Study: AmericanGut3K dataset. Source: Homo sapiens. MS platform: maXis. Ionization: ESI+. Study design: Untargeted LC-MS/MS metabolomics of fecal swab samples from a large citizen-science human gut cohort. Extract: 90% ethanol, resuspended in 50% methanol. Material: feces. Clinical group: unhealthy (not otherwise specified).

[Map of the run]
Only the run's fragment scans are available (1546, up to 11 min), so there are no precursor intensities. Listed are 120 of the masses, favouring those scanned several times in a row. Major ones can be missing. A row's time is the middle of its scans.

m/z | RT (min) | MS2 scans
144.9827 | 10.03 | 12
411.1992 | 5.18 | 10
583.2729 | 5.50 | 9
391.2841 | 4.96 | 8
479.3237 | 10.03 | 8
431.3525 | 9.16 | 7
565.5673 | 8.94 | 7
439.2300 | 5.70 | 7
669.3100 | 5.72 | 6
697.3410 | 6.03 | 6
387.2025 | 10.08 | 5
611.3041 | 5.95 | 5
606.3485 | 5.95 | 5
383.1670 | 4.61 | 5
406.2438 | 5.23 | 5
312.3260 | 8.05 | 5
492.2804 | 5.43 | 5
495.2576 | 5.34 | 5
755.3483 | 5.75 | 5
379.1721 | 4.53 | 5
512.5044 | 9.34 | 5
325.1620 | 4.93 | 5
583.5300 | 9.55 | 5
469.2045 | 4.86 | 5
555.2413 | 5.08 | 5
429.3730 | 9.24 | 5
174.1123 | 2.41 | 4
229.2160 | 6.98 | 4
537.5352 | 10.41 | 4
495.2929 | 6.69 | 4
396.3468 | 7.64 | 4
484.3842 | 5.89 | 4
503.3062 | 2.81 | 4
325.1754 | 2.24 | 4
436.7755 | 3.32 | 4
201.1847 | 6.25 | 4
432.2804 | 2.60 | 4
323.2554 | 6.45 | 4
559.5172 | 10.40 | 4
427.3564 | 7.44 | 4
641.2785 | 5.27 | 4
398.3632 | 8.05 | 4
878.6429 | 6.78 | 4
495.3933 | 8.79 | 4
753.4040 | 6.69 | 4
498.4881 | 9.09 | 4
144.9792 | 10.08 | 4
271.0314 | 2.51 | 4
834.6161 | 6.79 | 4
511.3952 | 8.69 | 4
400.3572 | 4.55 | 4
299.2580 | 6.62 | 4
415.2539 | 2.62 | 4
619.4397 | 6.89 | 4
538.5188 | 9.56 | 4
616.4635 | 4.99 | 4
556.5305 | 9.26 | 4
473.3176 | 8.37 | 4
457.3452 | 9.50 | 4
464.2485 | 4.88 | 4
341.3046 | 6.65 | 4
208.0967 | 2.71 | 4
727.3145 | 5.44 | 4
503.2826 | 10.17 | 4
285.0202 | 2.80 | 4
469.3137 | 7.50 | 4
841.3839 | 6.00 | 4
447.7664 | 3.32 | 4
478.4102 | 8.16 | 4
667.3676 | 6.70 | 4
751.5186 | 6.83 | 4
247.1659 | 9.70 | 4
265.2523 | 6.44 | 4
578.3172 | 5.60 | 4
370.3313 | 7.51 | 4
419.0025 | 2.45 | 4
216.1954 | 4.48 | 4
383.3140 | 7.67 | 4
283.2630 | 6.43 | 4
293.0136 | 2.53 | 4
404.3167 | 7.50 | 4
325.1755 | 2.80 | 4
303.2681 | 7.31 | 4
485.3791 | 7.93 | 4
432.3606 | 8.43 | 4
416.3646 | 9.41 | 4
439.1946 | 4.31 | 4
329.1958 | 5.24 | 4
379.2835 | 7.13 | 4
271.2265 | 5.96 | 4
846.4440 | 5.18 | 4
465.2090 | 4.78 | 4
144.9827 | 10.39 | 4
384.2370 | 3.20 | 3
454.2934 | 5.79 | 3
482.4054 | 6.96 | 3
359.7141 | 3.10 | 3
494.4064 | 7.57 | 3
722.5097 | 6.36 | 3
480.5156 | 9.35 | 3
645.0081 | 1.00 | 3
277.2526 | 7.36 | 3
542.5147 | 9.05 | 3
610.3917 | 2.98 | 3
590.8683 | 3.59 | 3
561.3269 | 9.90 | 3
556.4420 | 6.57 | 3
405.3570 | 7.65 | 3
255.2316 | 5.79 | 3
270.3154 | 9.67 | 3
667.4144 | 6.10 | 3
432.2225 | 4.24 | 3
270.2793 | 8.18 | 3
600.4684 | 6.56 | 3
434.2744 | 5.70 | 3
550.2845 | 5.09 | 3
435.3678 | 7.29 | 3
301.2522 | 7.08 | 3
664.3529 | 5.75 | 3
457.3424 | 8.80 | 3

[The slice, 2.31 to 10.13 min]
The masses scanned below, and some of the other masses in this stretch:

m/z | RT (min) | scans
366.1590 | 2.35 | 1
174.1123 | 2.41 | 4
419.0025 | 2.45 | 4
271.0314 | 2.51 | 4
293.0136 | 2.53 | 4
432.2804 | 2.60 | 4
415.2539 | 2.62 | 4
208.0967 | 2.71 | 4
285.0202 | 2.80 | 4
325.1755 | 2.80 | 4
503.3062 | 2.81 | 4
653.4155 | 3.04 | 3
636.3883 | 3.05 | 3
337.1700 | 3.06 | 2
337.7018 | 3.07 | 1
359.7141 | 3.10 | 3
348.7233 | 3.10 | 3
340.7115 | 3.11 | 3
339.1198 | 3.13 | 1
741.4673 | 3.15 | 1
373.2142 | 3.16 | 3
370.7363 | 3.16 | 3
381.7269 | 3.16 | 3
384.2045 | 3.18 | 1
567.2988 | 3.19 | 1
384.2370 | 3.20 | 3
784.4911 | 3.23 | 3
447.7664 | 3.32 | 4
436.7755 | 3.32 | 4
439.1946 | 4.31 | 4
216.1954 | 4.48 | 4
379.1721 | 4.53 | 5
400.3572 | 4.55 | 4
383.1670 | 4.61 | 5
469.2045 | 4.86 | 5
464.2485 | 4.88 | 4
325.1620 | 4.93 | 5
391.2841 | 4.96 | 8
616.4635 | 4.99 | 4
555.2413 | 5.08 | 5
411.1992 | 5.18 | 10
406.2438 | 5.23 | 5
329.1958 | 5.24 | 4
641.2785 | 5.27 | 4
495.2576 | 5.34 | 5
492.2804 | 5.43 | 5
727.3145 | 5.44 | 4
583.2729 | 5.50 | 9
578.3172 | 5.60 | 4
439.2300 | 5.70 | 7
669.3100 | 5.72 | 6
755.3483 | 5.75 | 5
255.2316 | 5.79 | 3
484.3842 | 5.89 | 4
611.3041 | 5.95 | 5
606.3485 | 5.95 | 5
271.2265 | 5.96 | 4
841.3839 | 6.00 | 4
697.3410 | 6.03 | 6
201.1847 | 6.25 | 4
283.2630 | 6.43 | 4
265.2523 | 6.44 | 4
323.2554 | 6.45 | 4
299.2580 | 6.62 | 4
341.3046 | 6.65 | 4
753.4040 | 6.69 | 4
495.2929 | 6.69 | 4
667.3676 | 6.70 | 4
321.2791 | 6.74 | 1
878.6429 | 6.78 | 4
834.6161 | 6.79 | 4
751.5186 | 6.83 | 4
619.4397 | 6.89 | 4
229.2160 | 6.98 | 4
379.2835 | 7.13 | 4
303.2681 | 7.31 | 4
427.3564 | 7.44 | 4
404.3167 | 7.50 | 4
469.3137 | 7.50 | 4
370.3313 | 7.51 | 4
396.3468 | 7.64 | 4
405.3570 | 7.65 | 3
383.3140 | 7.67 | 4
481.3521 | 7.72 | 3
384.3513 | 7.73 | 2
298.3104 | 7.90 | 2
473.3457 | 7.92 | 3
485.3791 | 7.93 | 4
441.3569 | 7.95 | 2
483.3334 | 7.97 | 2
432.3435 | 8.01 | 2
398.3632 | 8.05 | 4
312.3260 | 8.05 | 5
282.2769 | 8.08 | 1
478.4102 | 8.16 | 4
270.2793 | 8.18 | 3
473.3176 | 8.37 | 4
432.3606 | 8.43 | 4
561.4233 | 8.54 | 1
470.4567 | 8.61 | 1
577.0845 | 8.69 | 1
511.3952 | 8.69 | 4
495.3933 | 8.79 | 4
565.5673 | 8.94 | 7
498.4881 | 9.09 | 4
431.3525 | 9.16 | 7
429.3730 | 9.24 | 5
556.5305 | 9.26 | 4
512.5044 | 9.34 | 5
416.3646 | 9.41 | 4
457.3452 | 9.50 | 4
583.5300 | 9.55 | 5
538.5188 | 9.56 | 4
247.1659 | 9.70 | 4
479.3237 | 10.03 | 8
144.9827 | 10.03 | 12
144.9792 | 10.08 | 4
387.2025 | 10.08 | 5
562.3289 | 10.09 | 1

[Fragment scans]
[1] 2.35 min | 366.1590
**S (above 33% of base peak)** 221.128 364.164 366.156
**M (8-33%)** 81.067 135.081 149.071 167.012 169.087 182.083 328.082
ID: Fragments with one fitting formula: 135.081 C9H11O+. No formula scored well. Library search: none.

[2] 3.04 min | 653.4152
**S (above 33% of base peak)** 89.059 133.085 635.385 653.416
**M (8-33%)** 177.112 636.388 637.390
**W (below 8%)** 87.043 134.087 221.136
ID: Fragments with one fitting formula: 89.059 C4H9O2+, 87.043 C4H7O2+. Often a marker: 89.059 (polyethylene glycol unit); isomers are possible. No formula scored well. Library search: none.

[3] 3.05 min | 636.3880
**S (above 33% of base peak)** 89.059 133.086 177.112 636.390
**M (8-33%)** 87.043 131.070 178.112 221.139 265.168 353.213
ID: Fragments with one fitting formula: 89.059 C4H9O2+, 87.043 C4H7O2+. Often a marker: 89.059 (polyethylene glycol unit); isomers are possible. No formula scored well. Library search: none.

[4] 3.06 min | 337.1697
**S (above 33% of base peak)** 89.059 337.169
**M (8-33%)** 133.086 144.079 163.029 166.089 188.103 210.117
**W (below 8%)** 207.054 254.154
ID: Fragments with one fitting formula: 133.086 C6H13O3+, 89.059 C4H9O2+. Often a marker: 133.086 (polyethylene glycol unit), 89.059 (polyethylene glycol unit); isomers are possible. No formula scored well. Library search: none.

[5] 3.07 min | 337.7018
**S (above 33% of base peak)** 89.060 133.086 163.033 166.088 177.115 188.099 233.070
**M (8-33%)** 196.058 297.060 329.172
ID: Fragments with one fitting formula: 133.086 C6H13O3+, 89.060 C4H9O2+. Often a marker: 133.086 (polyethylene glycol unit), 89.060 (polyethylene glycol unit); isomers are possible. No formula scored well. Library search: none.

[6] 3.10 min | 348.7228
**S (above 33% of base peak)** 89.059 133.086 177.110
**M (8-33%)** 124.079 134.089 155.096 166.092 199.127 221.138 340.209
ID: Fragments with one fitting formula: 133.086 C6H13O3+, 89.059 C4H9O2+. Often a marker: 133.086 (polyethylene glycol unit), 89.059 (polyethylene glycol unit); isomers are possible. No formula scored well. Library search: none.

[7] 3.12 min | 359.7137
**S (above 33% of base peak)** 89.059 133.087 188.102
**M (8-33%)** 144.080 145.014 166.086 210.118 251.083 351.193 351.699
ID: Fragments with one fitting formula: 145.014 C5H5O5+, 144.080 C10H10N+, 133.087 C6H13O3+, 89.059 C4H9O2+. Often a marker: 133.087 (polyethylene glycol unit), 89.059 (polyethylene glycol unit); isomers are possible. No formula scored well. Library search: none.

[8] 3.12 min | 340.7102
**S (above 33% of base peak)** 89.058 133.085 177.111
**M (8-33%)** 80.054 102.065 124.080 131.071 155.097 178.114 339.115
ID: Fragments with one fitting formula: 131.071 C6H11O3+, 102.065 C3H8N3O+. No formula scored well. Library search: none.

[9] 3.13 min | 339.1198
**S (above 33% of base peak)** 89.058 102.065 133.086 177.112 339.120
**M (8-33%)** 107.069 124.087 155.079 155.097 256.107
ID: Best ion formula, uncertain: C18H20NaO5+. Another ion of the same compound would help confirm this.

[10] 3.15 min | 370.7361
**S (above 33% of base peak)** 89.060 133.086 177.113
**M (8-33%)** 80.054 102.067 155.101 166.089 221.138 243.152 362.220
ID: Fragments with one fitting formula: 133.086 C6H13O3+, 89.060 C4H9O2+. Often a marker: 133.086 (polyethylene glycol unit), 89.060 (polyethylene glycol unit); isomers are possible. No formula scored well. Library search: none.

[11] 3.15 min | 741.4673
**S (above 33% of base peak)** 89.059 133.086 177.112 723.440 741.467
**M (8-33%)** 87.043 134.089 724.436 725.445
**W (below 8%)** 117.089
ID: Fragments with one fitting formula: 133.086 C6H13O3+, 89.059 C4H9O2+, 87.043 C4H7O2+. Often a marker: 133.086 (polyethylene glycol unit), 89.059 (polyethylene glycol unit); isomers are possible. No formula scored well. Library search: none.

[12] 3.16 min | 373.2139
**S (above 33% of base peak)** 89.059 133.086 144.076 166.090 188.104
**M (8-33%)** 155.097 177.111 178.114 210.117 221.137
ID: Likely magnesium adduct ion: MgC11H33N4O8+.

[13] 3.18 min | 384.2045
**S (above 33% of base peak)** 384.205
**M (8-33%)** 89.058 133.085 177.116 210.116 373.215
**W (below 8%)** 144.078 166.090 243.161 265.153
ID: No formula scored well. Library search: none.

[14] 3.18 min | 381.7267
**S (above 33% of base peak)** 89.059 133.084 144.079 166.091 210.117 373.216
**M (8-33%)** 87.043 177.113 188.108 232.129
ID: Fragments with one fitting formula: 89.059 C4H9O2+. Often a marker: 89.059 (polyethylene glycol unit); isomers are possible. No formula scored well. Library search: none.

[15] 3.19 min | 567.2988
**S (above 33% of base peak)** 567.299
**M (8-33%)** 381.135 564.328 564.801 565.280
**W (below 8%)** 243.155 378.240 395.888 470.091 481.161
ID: Best ion formula, uncertain: C24H48NaO13+. Another ion of the same compound would help confirm this.

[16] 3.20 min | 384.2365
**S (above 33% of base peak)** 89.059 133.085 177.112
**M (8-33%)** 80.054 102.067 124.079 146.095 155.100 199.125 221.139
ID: Best ion formula, uncertain: C20H34NO6+. A better scan would help confirm this.
Peak assignments:
89.059: C4H9O2+
133.085: C6H13O3+
177.112: C8H17O4+
221.139: C10H21O5+

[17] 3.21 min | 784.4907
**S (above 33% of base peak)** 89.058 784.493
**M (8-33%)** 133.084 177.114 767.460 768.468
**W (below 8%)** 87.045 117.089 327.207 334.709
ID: Best ion formula, uncertain: C34H74NO18+. A better scan would help confirm this.

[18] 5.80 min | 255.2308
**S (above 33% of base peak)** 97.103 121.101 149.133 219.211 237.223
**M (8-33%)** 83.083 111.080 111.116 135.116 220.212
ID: Ion formula C16H31O2+; adduct and structure open. A better scan would help confirm this.

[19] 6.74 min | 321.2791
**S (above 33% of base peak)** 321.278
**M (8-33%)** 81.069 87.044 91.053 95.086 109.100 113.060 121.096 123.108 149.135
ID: Tentatively the lipid FA 21:3 (C21H36O2, [M+H]+).

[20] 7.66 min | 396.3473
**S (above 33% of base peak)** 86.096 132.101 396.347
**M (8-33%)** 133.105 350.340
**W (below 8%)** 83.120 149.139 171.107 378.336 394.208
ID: Likely formula C24H45NO3 ([M+H]+, ion C24H46NO3+).
Peak assignments:
86.096: C5H12N+
132.101: C6H14NO2+
350.340: C23H44NO+ (CH2O2 lost)
378.336: C24H44NO2+ (H2O lost)
396.347: C24H46NO3+ precursor

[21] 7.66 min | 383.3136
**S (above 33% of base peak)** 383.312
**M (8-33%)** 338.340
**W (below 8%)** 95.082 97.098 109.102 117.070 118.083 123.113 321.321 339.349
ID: Ion formula C21H44NaO4+; adduct and structure open. Another ion of the same compound would help confirm this.

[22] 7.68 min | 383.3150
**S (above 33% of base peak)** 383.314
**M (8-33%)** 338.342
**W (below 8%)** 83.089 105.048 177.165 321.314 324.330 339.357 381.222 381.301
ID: Best ion formula, uncertain: C21H44NaO4+. Another ion of the same compound would help confirm this.

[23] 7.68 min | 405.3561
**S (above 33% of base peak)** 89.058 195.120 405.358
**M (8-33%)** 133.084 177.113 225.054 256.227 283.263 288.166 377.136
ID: Best ion formula, uncertain: C23H49O5+. A better scan would help confirm this. Some main peaks are unassigned, so the spectrum may be mixed.

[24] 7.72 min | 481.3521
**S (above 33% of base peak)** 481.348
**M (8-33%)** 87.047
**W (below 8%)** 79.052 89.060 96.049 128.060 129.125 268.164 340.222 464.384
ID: Best ion formula, uncertain: C26H50NaO6+. Another ion of the same compound would help confirm this.

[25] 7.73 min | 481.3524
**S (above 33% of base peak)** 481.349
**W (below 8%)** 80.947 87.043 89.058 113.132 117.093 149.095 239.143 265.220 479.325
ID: Best ion formula, uncertain: C26H50NaO6+. Another ion of the same compound would help confirm this.

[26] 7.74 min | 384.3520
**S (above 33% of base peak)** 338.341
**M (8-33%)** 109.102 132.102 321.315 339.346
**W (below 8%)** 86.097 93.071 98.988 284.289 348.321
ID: Fragments with one fitting formula: 109.102 C8H13+, 86.097 C5H12N+. No formula scored well. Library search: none.

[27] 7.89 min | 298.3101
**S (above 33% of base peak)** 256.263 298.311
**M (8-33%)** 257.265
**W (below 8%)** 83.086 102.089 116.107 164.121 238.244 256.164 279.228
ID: Tentatively N-ethylheptadecanamide, CCCCCCCCCCCCCCCCC(=O)NCC or a related isomer (C19H39NO, [M+H]+). A better scan would help confirm this.
Peak assignments:
116.107: C6H14NO+
256.263: C16H34NO+ (C3H6 lost)
298.311: C19H40NO+ precursor

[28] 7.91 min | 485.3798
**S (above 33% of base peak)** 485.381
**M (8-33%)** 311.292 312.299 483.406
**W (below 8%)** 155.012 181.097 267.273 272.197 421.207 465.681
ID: Best ion formula, uncertain: C26H54NaO6+. Another ion of the same compound would help confirm this.

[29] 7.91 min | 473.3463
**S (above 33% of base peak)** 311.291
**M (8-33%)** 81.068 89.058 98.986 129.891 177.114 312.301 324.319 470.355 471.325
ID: Best ion formula, uncertain: C26H49O7+. A better scan would help confirm this. Some main peaks are unassigned, so the spectrum may be mixed.

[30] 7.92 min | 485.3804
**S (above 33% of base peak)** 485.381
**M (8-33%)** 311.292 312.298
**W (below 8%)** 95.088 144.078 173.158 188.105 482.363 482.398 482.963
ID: Best ion formula, uncertain: C28H53O6+. A better scan would help confirm this.

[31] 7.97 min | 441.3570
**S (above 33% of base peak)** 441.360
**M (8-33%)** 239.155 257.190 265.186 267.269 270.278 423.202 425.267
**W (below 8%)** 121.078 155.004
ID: Best ion formula, uncertain: C26H49O5+. A better scan would help confirm this.

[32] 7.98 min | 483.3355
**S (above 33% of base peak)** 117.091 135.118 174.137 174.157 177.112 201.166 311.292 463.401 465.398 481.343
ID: Fragments with one fitting formula: 117.091 C6H13O2+. No formula scored well. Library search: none.

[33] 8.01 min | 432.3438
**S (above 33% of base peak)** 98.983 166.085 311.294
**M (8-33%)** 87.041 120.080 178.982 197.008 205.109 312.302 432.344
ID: Ion formula C27H46NO3+; adduct and structure open. A better scan would help confirm this.
Peak assignments:
120.080: C8H10N+
166.085: C9H12NO2+
311.294: C20H39O2+
432.344: C27H46NO3+ precursor

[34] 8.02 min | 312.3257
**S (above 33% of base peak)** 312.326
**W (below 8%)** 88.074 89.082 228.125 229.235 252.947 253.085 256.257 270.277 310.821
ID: Best ion formula, uncertain: C20H42NO+.

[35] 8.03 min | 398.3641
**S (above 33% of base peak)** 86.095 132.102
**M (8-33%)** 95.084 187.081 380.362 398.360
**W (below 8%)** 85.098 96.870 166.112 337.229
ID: Tentatively 4-methyl-2-(octadecanoylamino)pentanoic acid, CCCCCCCCCCCCCCCCCC(=O)NC(CC(C)C)C(=O)O or a related isomer (C24H47NO3, [M+H]+). A better scan would help confirm this.
Chance of each structure for C24H47NO3 [M+H]+:
4-methyl-2-(octadecanoylamino)pentanoic acid, CCCCCCCCCCCCCCCCCC(=O)NC(CC(C)C)C(=O)O, p=31%
2-(octadecanoylamino)hexanoic acid, CCCCCCCCCCCCCCCCCC(=O)NC(CCCC)C(=O)O, p=12%
3-methyl-2-(octadecanoylamino)pentanoic acid, CCCCCCCCCCCCCCCCCC(=O)NC(C(=O)O)C(C)CC, p=4%
not listed, p=53%
Peak assignments:
132.102: C6H14NO2+
398.360: C24H48NO3+ precursor

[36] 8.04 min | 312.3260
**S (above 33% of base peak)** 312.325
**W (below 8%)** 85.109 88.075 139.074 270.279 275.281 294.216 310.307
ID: Likely formula C20H41NO ([M+H]+, ion C20H42NO+). A better scan would help confirm this.
Chance of each structure for C20H41NO [M+H]+:
N-hexadecylbutanamide, CCCCCCCCCCCCCCCCNC(=O)CCC, p=14%
N-hexadecyl-2-methylpropanamide, CCCCCCCCCCCCCCCCNC(=O)C(C)C, p=5%
4-hexadecylmorpholine, CCCCCCCCCCCCCCCCN1CCOCC1, p=4%
not listed, p=77%
Peak assignments:
88.075: C4H10NO+
270.279: C17H36NO+ (C3H6 lost)
312.325: C20H42NO+ precursor

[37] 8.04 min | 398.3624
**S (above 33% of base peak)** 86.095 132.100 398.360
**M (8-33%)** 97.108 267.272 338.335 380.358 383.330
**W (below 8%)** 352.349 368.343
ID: Ion formula C24H48NO3+; adduct and structure open. A better scan would help confirm this. Some main peaks are unassigned, so the spectrum may be mixed.

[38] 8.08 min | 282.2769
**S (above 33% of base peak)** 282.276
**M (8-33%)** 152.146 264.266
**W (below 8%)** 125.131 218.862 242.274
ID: Best ion formula, uncertain: C18H36NO+. A better scan would help confirm this.

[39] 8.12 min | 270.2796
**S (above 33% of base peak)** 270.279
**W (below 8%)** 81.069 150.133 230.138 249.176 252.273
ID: Best ion formula, uncertain: C17H36NO+.

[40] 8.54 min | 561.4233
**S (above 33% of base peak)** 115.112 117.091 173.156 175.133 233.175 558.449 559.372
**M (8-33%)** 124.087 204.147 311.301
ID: No formula scored well. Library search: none.

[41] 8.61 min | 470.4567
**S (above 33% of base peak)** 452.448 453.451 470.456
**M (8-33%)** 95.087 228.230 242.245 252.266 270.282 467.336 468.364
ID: Probably Cer 29:0;O2, C29H59NO3, as [M+H]+.

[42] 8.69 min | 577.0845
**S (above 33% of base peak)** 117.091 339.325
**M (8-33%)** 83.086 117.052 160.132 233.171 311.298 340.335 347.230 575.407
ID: Fragments with one fitting formula: 117.091 C6H13O2+. No formula scored well. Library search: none.

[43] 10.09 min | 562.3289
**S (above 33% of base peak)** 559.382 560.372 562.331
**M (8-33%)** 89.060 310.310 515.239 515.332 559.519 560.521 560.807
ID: Fragments with one fitting formula: 89.060 C4H9O2+. Often a marker: 89.060 (polyethylene glycol unit); isomers are possible. No formula scored well. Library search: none.

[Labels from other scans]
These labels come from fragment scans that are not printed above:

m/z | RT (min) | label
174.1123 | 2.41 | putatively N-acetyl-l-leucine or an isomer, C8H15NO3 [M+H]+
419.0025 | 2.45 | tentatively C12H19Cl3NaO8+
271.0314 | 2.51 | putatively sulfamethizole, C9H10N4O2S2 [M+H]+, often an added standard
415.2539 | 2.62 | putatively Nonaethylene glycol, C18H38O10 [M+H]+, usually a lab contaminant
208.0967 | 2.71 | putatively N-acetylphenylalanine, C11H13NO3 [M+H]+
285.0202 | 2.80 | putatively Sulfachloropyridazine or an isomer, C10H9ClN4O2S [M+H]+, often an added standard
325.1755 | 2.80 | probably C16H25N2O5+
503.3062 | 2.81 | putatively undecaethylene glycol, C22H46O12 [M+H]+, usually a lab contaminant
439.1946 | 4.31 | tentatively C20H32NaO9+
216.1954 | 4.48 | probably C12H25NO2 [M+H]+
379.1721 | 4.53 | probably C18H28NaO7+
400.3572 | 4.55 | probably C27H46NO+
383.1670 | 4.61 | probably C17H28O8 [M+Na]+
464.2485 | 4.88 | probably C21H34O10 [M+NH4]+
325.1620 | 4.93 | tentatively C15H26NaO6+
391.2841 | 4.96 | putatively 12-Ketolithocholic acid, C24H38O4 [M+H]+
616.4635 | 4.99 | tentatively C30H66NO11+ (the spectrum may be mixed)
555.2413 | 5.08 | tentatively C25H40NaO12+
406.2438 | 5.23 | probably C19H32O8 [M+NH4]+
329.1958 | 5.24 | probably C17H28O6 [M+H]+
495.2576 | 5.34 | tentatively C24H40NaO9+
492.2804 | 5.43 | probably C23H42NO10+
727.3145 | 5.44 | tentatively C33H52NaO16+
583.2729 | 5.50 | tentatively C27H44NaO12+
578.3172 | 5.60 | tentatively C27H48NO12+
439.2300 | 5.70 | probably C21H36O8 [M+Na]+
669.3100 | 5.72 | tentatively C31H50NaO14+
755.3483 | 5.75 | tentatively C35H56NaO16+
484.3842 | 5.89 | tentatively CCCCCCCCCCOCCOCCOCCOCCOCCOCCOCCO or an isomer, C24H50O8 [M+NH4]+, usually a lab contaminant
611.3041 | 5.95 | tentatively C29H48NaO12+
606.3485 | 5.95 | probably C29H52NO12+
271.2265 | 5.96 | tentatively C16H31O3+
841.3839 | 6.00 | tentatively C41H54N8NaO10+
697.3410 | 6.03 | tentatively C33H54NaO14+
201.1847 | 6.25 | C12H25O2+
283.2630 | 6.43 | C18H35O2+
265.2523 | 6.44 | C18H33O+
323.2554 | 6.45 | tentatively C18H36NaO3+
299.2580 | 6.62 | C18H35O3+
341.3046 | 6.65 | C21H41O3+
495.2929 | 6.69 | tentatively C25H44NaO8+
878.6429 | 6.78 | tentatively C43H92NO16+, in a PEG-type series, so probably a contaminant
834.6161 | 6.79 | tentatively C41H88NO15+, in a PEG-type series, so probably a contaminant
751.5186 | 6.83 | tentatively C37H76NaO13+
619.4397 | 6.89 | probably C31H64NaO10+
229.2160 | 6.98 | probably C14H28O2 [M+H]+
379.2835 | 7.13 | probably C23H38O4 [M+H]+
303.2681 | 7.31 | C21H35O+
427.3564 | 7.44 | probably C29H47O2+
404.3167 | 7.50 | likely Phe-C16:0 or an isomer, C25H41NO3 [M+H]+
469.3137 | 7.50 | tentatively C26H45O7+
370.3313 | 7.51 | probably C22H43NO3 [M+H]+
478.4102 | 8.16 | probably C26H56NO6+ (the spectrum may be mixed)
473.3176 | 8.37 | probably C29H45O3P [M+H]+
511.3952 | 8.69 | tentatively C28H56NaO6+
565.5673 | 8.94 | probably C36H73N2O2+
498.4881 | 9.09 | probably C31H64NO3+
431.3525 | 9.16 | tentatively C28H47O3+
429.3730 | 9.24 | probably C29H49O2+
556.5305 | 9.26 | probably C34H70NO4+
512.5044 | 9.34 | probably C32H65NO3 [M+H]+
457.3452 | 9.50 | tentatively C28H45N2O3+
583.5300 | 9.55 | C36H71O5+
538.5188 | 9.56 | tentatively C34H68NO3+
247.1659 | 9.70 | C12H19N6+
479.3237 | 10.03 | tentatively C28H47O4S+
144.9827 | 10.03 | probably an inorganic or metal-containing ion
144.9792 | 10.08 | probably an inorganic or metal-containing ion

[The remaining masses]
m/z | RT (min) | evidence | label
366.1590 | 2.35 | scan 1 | no label
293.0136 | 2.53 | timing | probably [M+Na]+ of the molecule that gives 271.0314 (putatively sulfamethizole), often an added standard
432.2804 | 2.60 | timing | probably [M+NH4]+ of the molecule that gives 415.2539 (putatively Nonaethylene glycol), usually a lab contaminant
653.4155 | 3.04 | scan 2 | no label
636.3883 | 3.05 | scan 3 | no label
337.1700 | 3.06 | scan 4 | no label
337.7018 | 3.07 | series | probably a PEG-type polymer or detergent, in a series 44.026 Da apart in neutral mass
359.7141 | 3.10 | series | probably a PEG-type polymer or detergent, in a series 44.026 Da apart in neutral mass
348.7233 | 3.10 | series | probably a PEG-type polymer or detergent, in a series 44.026 Da apart in neutral mass
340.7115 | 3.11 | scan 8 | no label
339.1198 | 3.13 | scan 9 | tentatively C18H20NaO5+
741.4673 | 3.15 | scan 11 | no label
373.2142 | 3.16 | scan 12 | probably a magnesium adduct ion
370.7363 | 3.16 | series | probably a PEG-type polymer or detergent, in a series 44.026 Da apart in neutral mass
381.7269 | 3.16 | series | probably a PEG-type polymer or detergent, in a series 44.026 Da apart in neutral mass
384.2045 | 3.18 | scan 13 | no label
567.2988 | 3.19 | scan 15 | tentatively C24H48NaO13+
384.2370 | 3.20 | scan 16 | tentatively C20H34NO6+
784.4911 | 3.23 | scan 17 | tentatively C34H74NO18+
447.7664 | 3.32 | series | probably a PEG-type polymer or detergent, in a series 44.026 Da apart in neutral mass
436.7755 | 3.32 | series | probably a PEG-type polymer or detergent, in a series 44.026 Da apart in neutral mass
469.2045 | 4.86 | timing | probably [M+Na]+ of the molecule that gives 464.2485 (C21H34O10)
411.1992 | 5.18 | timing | probably [M+Na]+ of the molecule that gives 406.2438 (C19H32O8)
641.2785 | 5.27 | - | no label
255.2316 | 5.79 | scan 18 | probably C16H31O2+
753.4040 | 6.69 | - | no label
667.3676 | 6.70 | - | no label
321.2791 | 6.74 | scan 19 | tentatively FA 21:3, C21H36O2 [M+H]+
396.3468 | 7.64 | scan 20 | probably C24H45NO3 [M+H]+
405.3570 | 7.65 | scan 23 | tentatively C23H49O5+ (the spectrum may be mixed)
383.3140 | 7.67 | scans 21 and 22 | probably C21H44NaO4+
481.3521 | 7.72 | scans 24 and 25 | tentatively C26H50NaO6+
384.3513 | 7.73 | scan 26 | no label
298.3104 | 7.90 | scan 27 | tentatively N-ethylheptadecanamide or an isomer, C19H39NO [M+H]+, usually a lab contaminant
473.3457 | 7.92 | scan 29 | tentatively C26H49O7+ (the spectrum may be mixed)
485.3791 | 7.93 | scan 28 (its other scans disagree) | tentatively C26H54NaO6+
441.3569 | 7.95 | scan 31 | tentatively C26H49O5+
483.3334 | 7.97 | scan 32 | no label
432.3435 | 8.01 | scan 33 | probably C27H46NO3+
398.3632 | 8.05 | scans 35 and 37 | tentatively 4-methyl-2-(octadecanoylamino)pentanoic acid or an isomer, C24H47NO3 [M+H]+
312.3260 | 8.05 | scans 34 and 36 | probably C20H41NO [M+H]+
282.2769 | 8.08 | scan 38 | tentatively C18H36NO+
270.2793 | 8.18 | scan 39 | tentatively C17H36NO+
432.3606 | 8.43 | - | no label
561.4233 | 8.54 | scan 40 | no label
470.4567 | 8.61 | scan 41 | likely Cer 29:0;O2, C29H59NO3 [M+H]+
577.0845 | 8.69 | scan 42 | no label
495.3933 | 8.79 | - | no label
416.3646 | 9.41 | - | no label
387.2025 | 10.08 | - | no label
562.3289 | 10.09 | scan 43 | no label

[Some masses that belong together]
- At 2.51 min, 2 masses probably come from one molecule, putatively sulfamethizole (C9H10N4O2S2), often an added standard: 271.0314 [M+H]+ and 293.0136 [M+Na]+.
- At 2.62 min, 2 masses probably come from one molecule, putatively Nonaethylene glycol (C18H38O10), usually a lab contaminant: 415.2539 [M+H]+ and 432.2804 [M+NH4]+.
- At 4.88 min, 2 masses probably come from one molecule, C21H34O10: 464.2485 [M+NH4]+ and 469.2045 [M+Na]+.
- At 5.23 min, 2 masses probably come from one molecule, C19H32O8: 406.2438 [M+NH4]+ and 411.1992 [M+Na]+.